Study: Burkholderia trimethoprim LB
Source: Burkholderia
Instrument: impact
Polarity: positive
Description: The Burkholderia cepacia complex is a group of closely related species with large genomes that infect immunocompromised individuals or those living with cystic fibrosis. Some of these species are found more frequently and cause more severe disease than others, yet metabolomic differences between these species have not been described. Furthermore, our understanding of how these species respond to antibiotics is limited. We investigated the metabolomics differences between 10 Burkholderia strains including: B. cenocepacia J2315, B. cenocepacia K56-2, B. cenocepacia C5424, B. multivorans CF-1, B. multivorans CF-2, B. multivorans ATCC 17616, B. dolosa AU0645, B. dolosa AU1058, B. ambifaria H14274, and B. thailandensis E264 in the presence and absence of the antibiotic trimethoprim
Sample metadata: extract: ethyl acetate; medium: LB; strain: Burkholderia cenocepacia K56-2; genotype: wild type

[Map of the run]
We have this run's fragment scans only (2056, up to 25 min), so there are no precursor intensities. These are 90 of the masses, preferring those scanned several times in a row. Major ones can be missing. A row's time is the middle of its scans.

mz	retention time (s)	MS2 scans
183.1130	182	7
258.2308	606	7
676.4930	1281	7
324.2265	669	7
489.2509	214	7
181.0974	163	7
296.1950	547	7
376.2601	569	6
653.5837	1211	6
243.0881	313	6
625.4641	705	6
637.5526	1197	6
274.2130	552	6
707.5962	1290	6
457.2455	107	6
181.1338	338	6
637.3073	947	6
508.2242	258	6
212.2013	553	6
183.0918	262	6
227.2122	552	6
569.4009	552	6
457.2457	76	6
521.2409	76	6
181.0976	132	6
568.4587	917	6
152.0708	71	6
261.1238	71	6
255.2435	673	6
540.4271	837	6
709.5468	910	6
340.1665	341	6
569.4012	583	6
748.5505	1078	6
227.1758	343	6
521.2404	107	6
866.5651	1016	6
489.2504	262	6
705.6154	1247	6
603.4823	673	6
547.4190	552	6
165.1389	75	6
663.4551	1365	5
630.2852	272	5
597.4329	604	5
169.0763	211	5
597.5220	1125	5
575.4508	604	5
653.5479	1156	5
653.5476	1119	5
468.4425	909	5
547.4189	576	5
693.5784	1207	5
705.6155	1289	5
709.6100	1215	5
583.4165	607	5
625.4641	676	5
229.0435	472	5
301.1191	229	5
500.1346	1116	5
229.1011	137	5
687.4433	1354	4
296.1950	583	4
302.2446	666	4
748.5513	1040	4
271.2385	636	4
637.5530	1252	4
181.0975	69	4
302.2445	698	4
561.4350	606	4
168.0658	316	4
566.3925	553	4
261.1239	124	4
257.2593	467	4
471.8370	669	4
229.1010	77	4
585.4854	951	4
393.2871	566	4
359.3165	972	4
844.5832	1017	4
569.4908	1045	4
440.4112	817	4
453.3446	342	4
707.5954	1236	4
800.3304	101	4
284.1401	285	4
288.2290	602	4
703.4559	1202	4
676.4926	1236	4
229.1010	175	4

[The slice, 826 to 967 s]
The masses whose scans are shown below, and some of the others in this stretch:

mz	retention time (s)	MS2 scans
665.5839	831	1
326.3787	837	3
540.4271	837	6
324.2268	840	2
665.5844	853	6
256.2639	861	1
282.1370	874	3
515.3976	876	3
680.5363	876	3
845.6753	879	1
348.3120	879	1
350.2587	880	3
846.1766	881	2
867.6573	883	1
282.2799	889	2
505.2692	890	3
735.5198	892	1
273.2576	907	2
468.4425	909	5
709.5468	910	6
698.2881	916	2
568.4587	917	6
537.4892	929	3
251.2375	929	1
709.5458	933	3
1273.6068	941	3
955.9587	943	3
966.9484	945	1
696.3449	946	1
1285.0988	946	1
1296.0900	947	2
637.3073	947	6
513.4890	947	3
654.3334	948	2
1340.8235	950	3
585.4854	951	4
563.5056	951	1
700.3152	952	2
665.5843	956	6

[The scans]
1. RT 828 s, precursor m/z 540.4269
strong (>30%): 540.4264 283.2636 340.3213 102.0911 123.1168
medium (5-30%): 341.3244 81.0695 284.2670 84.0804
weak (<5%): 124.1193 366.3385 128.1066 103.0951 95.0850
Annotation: Composition C31H58NO6+; not identified further. Estimated probability 0.99. Likely class: Fatty Acyls.
Peaks:
81.0695: C6H9+
84.0804: C5H10N+
102.0911: C5H12NO+
123.1168: C9H15+
128.1066: C7H14NO+
283.2636: C18H35O2+
340.3213: C21H42NO2+
540.4264: precursor

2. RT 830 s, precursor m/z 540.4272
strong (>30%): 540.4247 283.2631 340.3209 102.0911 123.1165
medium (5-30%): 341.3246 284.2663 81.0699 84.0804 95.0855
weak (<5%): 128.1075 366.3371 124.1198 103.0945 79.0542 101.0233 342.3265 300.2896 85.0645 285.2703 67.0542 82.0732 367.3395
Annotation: Likely formula C31H57NO6 ([M+H]+, ion C31H58NO6+). Estimated probability 0.95. Likely class: Fatty Acyls.
Peaks:
81.0699: C6H9+
84.0804: C5H10N+
95.0855: C7H11+
102.0911: C5H12NO+
123.1165: C9H15+
128.1075: C7H14NO+
283.2631: C18H35O2+
340.3209: C21H42NO2+
366.3371: C23H44NO2+ loss of C8H14O4
540.4247: precursor
Structure candidates for C31H57NO6 [M+H]+, most likely first:
23% CCCCCCCCCCCCCCCC(=O)OCCN1C(C)(C)CC(OC(=O)CCC(=O)O)CC1(C)C (in silico)
77% not listed

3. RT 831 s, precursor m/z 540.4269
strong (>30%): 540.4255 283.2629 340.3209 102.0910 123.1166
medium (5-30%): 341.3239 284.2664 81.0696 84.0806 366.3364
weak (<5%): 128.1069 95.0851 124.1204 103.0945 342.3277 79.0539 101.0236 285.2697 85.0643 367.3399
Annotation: Likely formula C31H57NO6 ([M+H]+, ion C31H58NO6+). Estimated probability 0.95. Likely class: Fatty Acyls.
Peaks:
81.0696: C6H9+
84.0806: C5H10N+
95.0851: C7H11+
102.0910: C5H12NO+
123.1166: C9H15+
128.1069: C7H14NO+
283.2629: C18H35O2+
340.3209: C21H42NO2+
366.3364: C23H44NO2+ loss of C8H14O4
540.4255: precursor
Structure candidates for C31H57NO6 [M+H]+, most likely first:
23% CCCCCCCCCCCCCCCC(=O)OCCN1C(C)(C)CC(OC(=O)CCC(=O)O)CC1(C)C (in silico)
77% not listed

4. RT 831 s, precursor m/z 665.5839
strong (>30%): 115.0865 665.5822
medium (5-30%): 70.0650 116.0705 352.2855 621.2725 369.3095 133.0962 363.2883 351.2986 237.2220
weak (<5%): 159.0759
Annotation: Likely formula C40H76N2O5 ([M+H]+, ion C40H77N2O5+). Estimated probability 0.97. Likely class: Carboxylic acids and derivatives.
Peaks:
70.0650: C4H8N+
115.0865: C5H11N2O+
116.0705: C5H10NO2+
133.0962: C5H13N2O2+
159.0759: C6H11N2O3+
351.2986: C21H39N2O2+
352.2855: C21H38NO3+
363.2883: C23H39O3+
369.3095: C21H41N2O3+
665.5822: precursor
Structure candidates for C40H76N2O5 [M+H]+, most likely first:
47% CCCCCCCCCCCCCC(CC(=O)NC(CCCN)C(=O)O)OC(=O)CCCCCCCCCC1CC1CCCCCC
12% CCCCCCCCCC=CCCCCCCCC(=O)OC(CCCCCCCC)CCCCCCC(=O)NC(CCCN)C(=O)O
3% CCCCCCC=CCCCCCCCC(=O)OC(CCCCCCCCCC)CCCCCCCC(=O)NC(CCCN)C(=O)O
38% not listed

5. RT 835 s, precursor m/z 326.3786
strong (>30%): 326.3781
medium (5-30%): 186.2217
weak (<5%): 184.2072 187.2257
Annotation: [M]+ of C22H48N: Didecyl-dimethylammonium, CCCCCCCCCC[N+](C)(C)CCCCCCCCCC, or an isomer much like it. Estimated probability 0.96. Likely class: Organonitrogen compounds.
Peaks:
186.2217: C12H28N+ loss of C10H20
326.3781: precursor

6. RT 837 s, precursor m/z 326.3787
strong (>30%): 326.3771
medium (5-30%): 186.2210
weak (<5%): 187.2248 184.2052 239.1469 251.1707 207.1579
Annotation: [M]+ of C22H48N: Didecyl-dimethylammonium, CCCCCCCCCC[N+](C)(C)CCCCCCCCCC, or an isomer much like it. Estimated probability 0.95. Likely class: Organonitrogen compounds.
Peaks:
184.2052: C12H26N+ loss of C10H22
186.2210: C12H28N+ loss of C10H20
326.3771: precursor

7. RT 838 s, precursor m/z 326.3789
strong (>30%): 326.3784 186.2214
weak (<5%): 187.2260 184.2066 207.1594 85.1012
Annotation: [M]+ of C22H48N: Didecyl-dimethylammonium, CCCCCCCCCC[N+](C)(C)CCCCCCCCCC, or an isomer much like it. Estimated probability 0.96. Likely class: Organonitrogen compounds.
Peaks:
184.2066: C12H26N+ loss of C10H22
186.2214: C12H28N+ loss of C10H20
326.3784: precursor

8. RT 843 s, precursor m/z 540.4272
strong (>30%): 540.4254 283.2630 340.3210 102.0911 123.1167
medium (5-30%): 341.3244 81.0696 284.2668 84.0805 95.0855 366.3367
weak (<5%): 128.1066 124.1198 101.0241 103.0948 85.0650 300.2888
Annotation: Composition C31H58NO6+; not identified further. Estimated probability 0.99. Likely class: Fatty Acyls.
Peaks:
81.0696: C6H9+
84.0805: C5H10N+
95.0855: C7H11+
102.0911: C5H12NO+
123.1167: C9H15+
128.1066: C7H14NO+
283.2630: C18H35O2+
340.3210: C21H42NO2+
366.3367: C23H44NO2+ loss of C8H14O4
540.4254: precursor

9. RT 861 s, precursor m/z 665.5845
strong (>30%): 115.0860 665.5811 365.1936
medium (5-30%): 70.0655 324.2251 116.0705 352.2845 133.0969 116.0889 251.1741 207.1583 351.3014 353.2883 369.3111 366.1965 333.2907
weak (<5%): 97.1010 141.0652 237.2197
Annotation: Likely formula C40H76N2O5 ([M+H]+, ion C40H77N2O5+). Estimated probability 0.94. Likely class: Carboxylic acids and derivatives.
Peaks:
70.0655: C4H8N+
97.1010: C7H13+
115.0860: C5H11N2O+
116.0705: C5H10NO2+
133.0969: C5H13N2O2+
141.0652: C6H9N2O2+
207.1583: C10H23O4+
251.1741: C14H23N2O2+
333.2907: C21H37N2O+
351.3014: C21H39N2O2+
352.2845: C21H38NO3+
369.3111: C21H41N2O3+
665.5811: precursor
Structure candidates for C40H76N2O5 [M+H]+, most likely first:
47% CCCCCCCCCCCCCC(CC(=O)NC(CCCN)C(=O)O)OC(=O)CCCCCCCCCC1CC1CCCCCC
12% CCCCCCCCCC=CCCCCCCCC(=O)OC(CCCCCCCC)CCCCCCC(=O)NC(CCCN)C(=O)O
3% CCCCCCC=CCCCCCCCC(=O)OC(CCCCCCCCCC)CCCCCCCC(=O)NC(CCCN)C(=O)O
38% not listed

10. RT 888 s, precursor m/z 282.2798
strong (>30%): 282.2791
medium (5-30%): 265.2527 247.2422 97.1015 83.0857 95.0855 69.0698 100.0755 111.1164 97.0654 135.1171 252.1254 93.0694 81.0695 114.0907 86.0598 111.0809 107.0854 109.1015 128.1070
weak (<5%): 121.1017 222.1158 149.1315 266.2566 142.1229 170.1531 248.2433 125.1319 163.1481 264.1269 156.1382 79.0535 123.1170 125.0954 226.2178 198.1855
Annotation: Lipid FA 18:1 amide (C18H35NO, [M+H]+), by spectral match. (fatty acid amide).
Peaks:
81.0695: C6H9+
83.0857: C6H11+ loss of C12H25NO
86.0598: C4H8NO+ loss of C14H28
93.0694: C7H9+
95.0855: C7H11+ loss of C11H25NO
97.0654: C6H9O+ loss of C12H27N
97.1015: C7H13+ loss of C11H23NO
100.0755: C5H10NO+ loss of C13H26
107.0854: C8H11+
109.1015: C8H13+ loss of C10H23NO
111.0809: C7H11O+ loss of C11H25N
111.1164: C8H15+ loss of C10H21NO
114.0907: C6H12NO+ loss of C12H24
121.1017: C9H13+
123.1170: C9H15+ loss of C9H21NO
125.0954: C8H13O+ loss of C10H23N
125.1319: C9H17+ loss of C9H19NO
128.1070: C7H14NO+ loss of C11H22
135.1171: C10H15+
142.1229: C8H16NO+ loss of C10H20
149.1315: C11H17+
156.1382: C9H18NO+ loss of C9H18
170.1531: C10H20NO+ loss of C8H16
198.1855: C12H24NO+ loss of C6H12
247.2422: C18H31+ loss of H2O + NH3
265.2527: C18H33O+ loss of NH3
282.2791: precursor

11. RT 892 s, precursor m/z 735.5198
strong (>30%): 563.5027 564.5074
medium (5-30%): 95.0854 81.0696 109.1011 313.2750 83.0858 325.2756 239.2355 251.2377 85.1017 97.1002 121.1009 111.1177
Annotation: Likely formula C39H75O10P ([M+H]+, ion C39H76O10P+). Estimated probability 0.99. Likely class: Glycerophospholipids.
Peaks:
81.0696: C6H9+
83.0858: C6H11+
85.1017: C6H13+
95.0854: C7H11+
97.1002: C7H13+
109.1011: C8H13+
121.1009: C9H13+
239.2355: C16H31O+
563.5027: C36H67O4+ loss of C3H9O6P

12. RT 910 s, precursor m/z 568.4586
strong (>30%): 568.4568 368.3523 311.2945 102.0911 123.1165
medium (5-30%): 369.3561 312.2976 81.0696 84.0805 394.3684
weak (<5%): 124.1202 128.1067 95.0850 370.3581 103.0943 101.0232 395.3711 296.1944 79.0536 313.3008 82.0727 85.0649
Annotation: Likely formula C33H61NO6 ([M+H]+, ion C33H62NO6+). Estimated probability 0.96. Likely class: Fatty Acyls.
Peaks:
81.0696: C6H9+
84.0805: C5H10N+
102.0911: C5H12NO+
123.1165: C9H15+
128.1067: C7H14NO+
311.2945: C20H39O2+
368.3523: C23H46NO2+
394.3684: C25H48NO2+ loss of C8H14O4
568.4568: precursor
Structure candidates for C33H61NO6 [M+H]+, most likely first:
22% CCCCCCCCCCCCCCCCCC(=O)OCCN1C(C)(C)CC(OC(=O)CCC(=O)O)CC1(C)C (in silico)
78% not listed

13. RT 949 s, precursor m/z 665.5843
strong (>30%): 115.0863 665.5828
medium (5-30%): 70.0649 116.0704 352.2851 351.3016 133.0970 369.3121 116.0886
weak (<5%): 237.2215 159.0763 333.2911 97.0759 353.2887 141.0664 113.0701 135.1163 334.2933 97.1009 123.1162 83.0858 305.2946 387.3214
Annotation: Likely formula C40H76N2O5 ([M+H]+, ion C40H77N2O5+). Estimated probability 0.98. Likely class: Carboxylic acids and derivatives.
Peaks:
70.0649: C4H8N+
115.0863: C5H11N2O+
116.0704: C5H10NO2+
133.0970: C5H13N2O2+
159.0763: C6H11N2O3+
237.2215: C16H29O+
352.2851: C21H38NO3+
369.3121: C21H41N2O3+
665.5828: precursor
Structure candidates for C40H76N2O5 [M+H]+, most likely first:
47% CCCCCCCCCCCCCC(CC(=O)NC(CCCN)C(=O)O)OC(=O)CCCCCCCCCC1CC1CCCCCC
12% CCCCCCCCCC=CCCCCCCCC(=O)OC(CCCCCCCC)CCCCCCC(=O)NC(CCCN)C(=O)O
3% CCCCCCC=CCCCCCCCC(=O)OC(CCCCCCCCCC)CCCCCCCC(=O)NC(CCCN)C(=O)O
38% not listed

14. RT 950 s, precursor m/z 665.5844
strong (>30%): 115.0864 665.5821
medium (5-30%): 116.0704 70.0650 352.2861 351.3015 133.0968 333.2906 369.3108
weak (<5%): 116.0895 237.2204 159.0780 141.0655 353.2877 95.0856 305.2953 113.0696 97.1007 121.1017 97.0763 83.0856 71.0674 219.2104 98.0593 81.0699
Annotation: Likely formula C40H76N2O5 ([M+H]+, ion C40H77N2O5+). Estimated probability 0.98. Likely class: Carboxylic acids and derivatives.
Peaks:
70.0650: C4H8N+
115.0864: C5H11N2O+
116.0704: C5H10NO2+
133.0968: C5H13N2O2+
237.2204: C16H29O+
333.2906: C21H37N2O+
351.3015: C21H39N2O2+
352.2861: C24H36N2+•
369.3108: C21H41N2O3+
665.5821: precursor
Structure candidates for C40H76N2O5 [M+H]+, most likely first:
47% CCCCCCCCCCCCCC(CC(=O)NC(CCCN)C(=O)O)OC(=O)CCCCCCCCCC1CC1CCCCCC
12% CCCCCCCCCC=CCCCCCCCC(=O)OC(CCCCCCCC)CCCCCCC(=O)NC(CCCN)C(=O)O
3% CCCCCCC=CCCCCCCCC(=O)OC(CCCCCCCCCC)CCCCCCCC(=O)NC(CCCN)C(=O)O
38% not listed

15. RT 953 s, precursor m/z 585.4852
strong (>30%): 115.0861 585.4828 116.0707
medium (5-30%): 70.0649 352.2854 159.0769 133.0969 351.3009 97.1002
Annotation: Best ion formula, uncertain: C33H65N2O6+. Estimated probability 0.73. Likely class: Carboxylic acids and derivatives.
Peaks:
70.0649: C4H8N+
97.1002: C7H13+
115.0861: C5H11N2O+
116.0707: C5H10NO2+
133.0969: C5H13N2O2+
159.0769: C6H11N2O3+
351.3009: C21H39N2O2+
352.2854: C21H38NO3+
585.4828: precursor

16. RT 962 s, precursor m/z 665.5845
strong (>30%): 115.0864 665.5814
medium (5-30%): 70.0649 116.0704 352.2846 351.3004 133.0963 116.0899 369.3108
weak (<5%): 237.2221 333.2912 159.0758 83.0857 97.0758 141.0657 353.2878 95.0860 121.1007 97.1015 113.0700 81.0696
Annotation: Likely formula C40H76N2O5 ([M+H]+, ion C40H77N2O5+). Estimated probability 0.98. Likely class: Carboxylic acids and derivatives.
Peaks:
70.0649: C4H8N+
115.0864: C5H11N2O+
116.0704: C5H10NO2+
133.0963: C5H13N2O2+
159.0758: C6H11N2O3+
351.3004: C21H39N2O2+
352.2846: C21H38NO3+
369.3108: C21H41N2O3+
665.5814: precursor
Structure candidates for C40H76N2O5 [M+H]+, most likely first:
47% CCCCCCCCCCCCCC(CC(=O)NC(CCCN)C(=O)O)OC(=O)CCCCCCCCCC1CC1CCCCCC
12% CCCCCCCCCC=CCCCCCCCC(=O)OC(CCCCCCCC)CCCCCCC(=O)NC(CCCN)C(=O)O
3% CCCCCCC=CCCCCCCCC(=O)OC(CCCCCCCCCC)CCCCCCCC(=O)NC(CCCN)C(=O)O
38% not listed

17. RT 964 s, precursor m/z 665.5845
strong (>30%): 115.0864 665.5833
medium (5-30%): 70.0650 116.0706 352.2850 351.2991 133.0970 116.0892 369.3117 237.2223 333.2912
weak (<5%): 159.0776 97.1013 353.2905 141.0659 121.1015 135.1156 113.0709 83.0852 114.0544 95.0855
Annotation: Likely formula C40H76N2O5 ([M+H]+, ion C40H77N2O5+). Estimated probability 0.98. Likely class: Carboxylic acids and derivatives.
Peaks:
70.0650: C4H8N+
115.0864: C5H11N2O+
116.0706: C5H10NO2+
133.0970: C5H13N2O2+
351.2991: C21H39N2O2+
352.2850: C21H38NO3+
369.3117: C21H41N2O3+
665.5833: precursor
Structure candidates for C40H76N2O5 [M+H]+, most likely first:
47% CCCCCCCCCCCCCC(CC(=O)NC(CCCN)C(=O)O)OC(=O)CCCCCCCCCC1CC1CCCCCC
12% CCCCCCCCCC=CCCCCCCCC(=O)OC(CCCCCCCC)CCCCCCC(=O)NC(CCCN)C(=O)O
3% CCCCCCC=CCCCCCCCC(=O)OC(CCCCCCCCCC)CCCCCCCC(=O)NC(CCCN)C(=O)O
38% not listed

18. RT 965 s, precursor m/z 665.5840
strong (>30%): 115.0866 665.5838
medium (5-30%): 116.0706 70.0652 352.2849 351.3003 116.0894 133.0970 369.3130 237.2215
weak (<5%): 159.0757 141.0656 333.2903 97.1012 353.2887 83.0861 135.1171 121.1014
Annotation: Likely formula C40H76N2O5 ([M+H]+, ion C40H77N2O5+). Estimated probability 0.98. Likely class: Carboxylic acids and derivatives.
Peaks:
70.0652: C4H8N+
115.0866: C5H11N2O+
116.0706: C5H10NO2+
133.0970: C5H13N2O2+
237.2215: C16H29O+
351.3003: C21H39N2O2+
352.2849: C21H38NO3+
665.5838: precursor
Structure candidates for C40H76N2O5 [M+H]+, most likely first:
47% CCCCCCCCCCCCCC(CC(=O)NC(CCCN)C(=O)O)OC(=O)CCCCCCCCCC1CC1CCCCCC
12% CCCCCCCCCC=CCCCCCCCC(=O)OC(CCCCCCCC)CCCCCCC(=O)NC(CCCN)C(=O)O
3% CCCCCCC=CCCCCCCCC(=O)OC(CCCCCCCCCC)CCCCCCCC(=O)NC(CCCN)C(=O)O
38% not listed

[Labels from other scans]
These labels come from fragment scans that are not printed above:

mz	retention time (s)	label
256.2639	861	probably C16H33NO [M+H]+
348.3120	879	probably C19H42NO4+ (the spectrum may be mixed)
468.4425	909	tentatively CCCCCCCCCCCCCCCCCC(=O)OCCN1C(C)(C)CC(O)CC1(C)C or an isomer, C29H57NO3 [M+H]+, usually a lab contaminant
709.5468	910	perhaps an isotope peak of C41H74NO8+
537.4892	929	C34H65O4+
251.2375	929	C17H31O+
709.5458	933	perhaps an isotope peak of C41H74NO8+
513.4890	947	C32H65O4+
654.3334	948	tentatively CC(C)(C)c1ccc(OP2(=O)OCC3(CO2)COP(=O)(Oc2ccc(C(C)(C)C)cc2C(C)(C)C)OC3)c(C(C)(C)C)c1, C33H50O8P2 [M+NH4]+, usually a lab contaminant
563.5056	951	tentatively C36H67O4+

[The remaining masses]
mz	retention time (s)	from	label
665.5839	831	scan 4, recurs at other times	probably C40H76N2O5 [M+H]+ (perhaps background, or a peak's tail)
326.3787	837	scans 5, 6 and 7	Didecyl-dimethylammonium or an isomer, C22H48N [M]+, usually a lab contaminant
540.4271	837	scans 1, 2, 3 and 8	probably C31H57NO6 [M+H]+
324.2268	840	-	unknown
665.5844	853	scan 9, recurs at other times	probably C40H76N2O5 [M+H]+ (perhaps background, or a peak's tail)
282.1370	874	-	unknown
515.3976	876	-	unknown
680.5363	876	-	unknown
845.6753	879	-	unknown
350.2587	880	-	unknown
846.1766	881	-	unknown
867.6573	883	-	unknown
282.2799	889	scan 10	putatively FA 18:1 amide, C18H35NO [M+H]+, usually a lab contaminant
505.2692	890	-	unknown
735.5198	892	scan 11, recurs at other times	probably C39H75O10P [M+H]+ (perhaps background, or a peak's tail)
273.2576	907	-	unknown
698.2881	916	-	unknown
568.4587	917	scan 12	probably C33H61NO6 [M+H]+
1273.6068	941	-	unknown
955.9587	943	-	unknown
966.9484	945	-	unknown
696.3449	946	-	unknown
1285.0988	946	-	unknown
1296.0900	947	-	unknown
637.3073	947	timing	probably [M+H]+ of the molecule that gives 654.3334 (C33H50O8P2), usually a lab contaminant
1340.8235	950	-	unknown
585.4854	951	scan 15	tentatively C33H65N2O6+
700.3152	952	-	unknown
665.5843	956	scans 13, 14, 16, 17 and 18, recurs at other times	probably C40H76N2O5 [M+H]+ (perhaps background, or a peak's tail)

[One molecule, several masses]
- At 948 s, 2 masses probably come from one molecule, tentatively CC(C)(C)c1ccc(OP2(=O)OCC3(CO2)COP(=O)(Oc2ccc(C(C)(C)C)cc2C(C)(C)C)OC3)c(C(C)(C)C)c1 (C33H50O8P2), usually a lab contaminant: 654.3334 [M+NH4]+ and 637.3073 [M+H]+.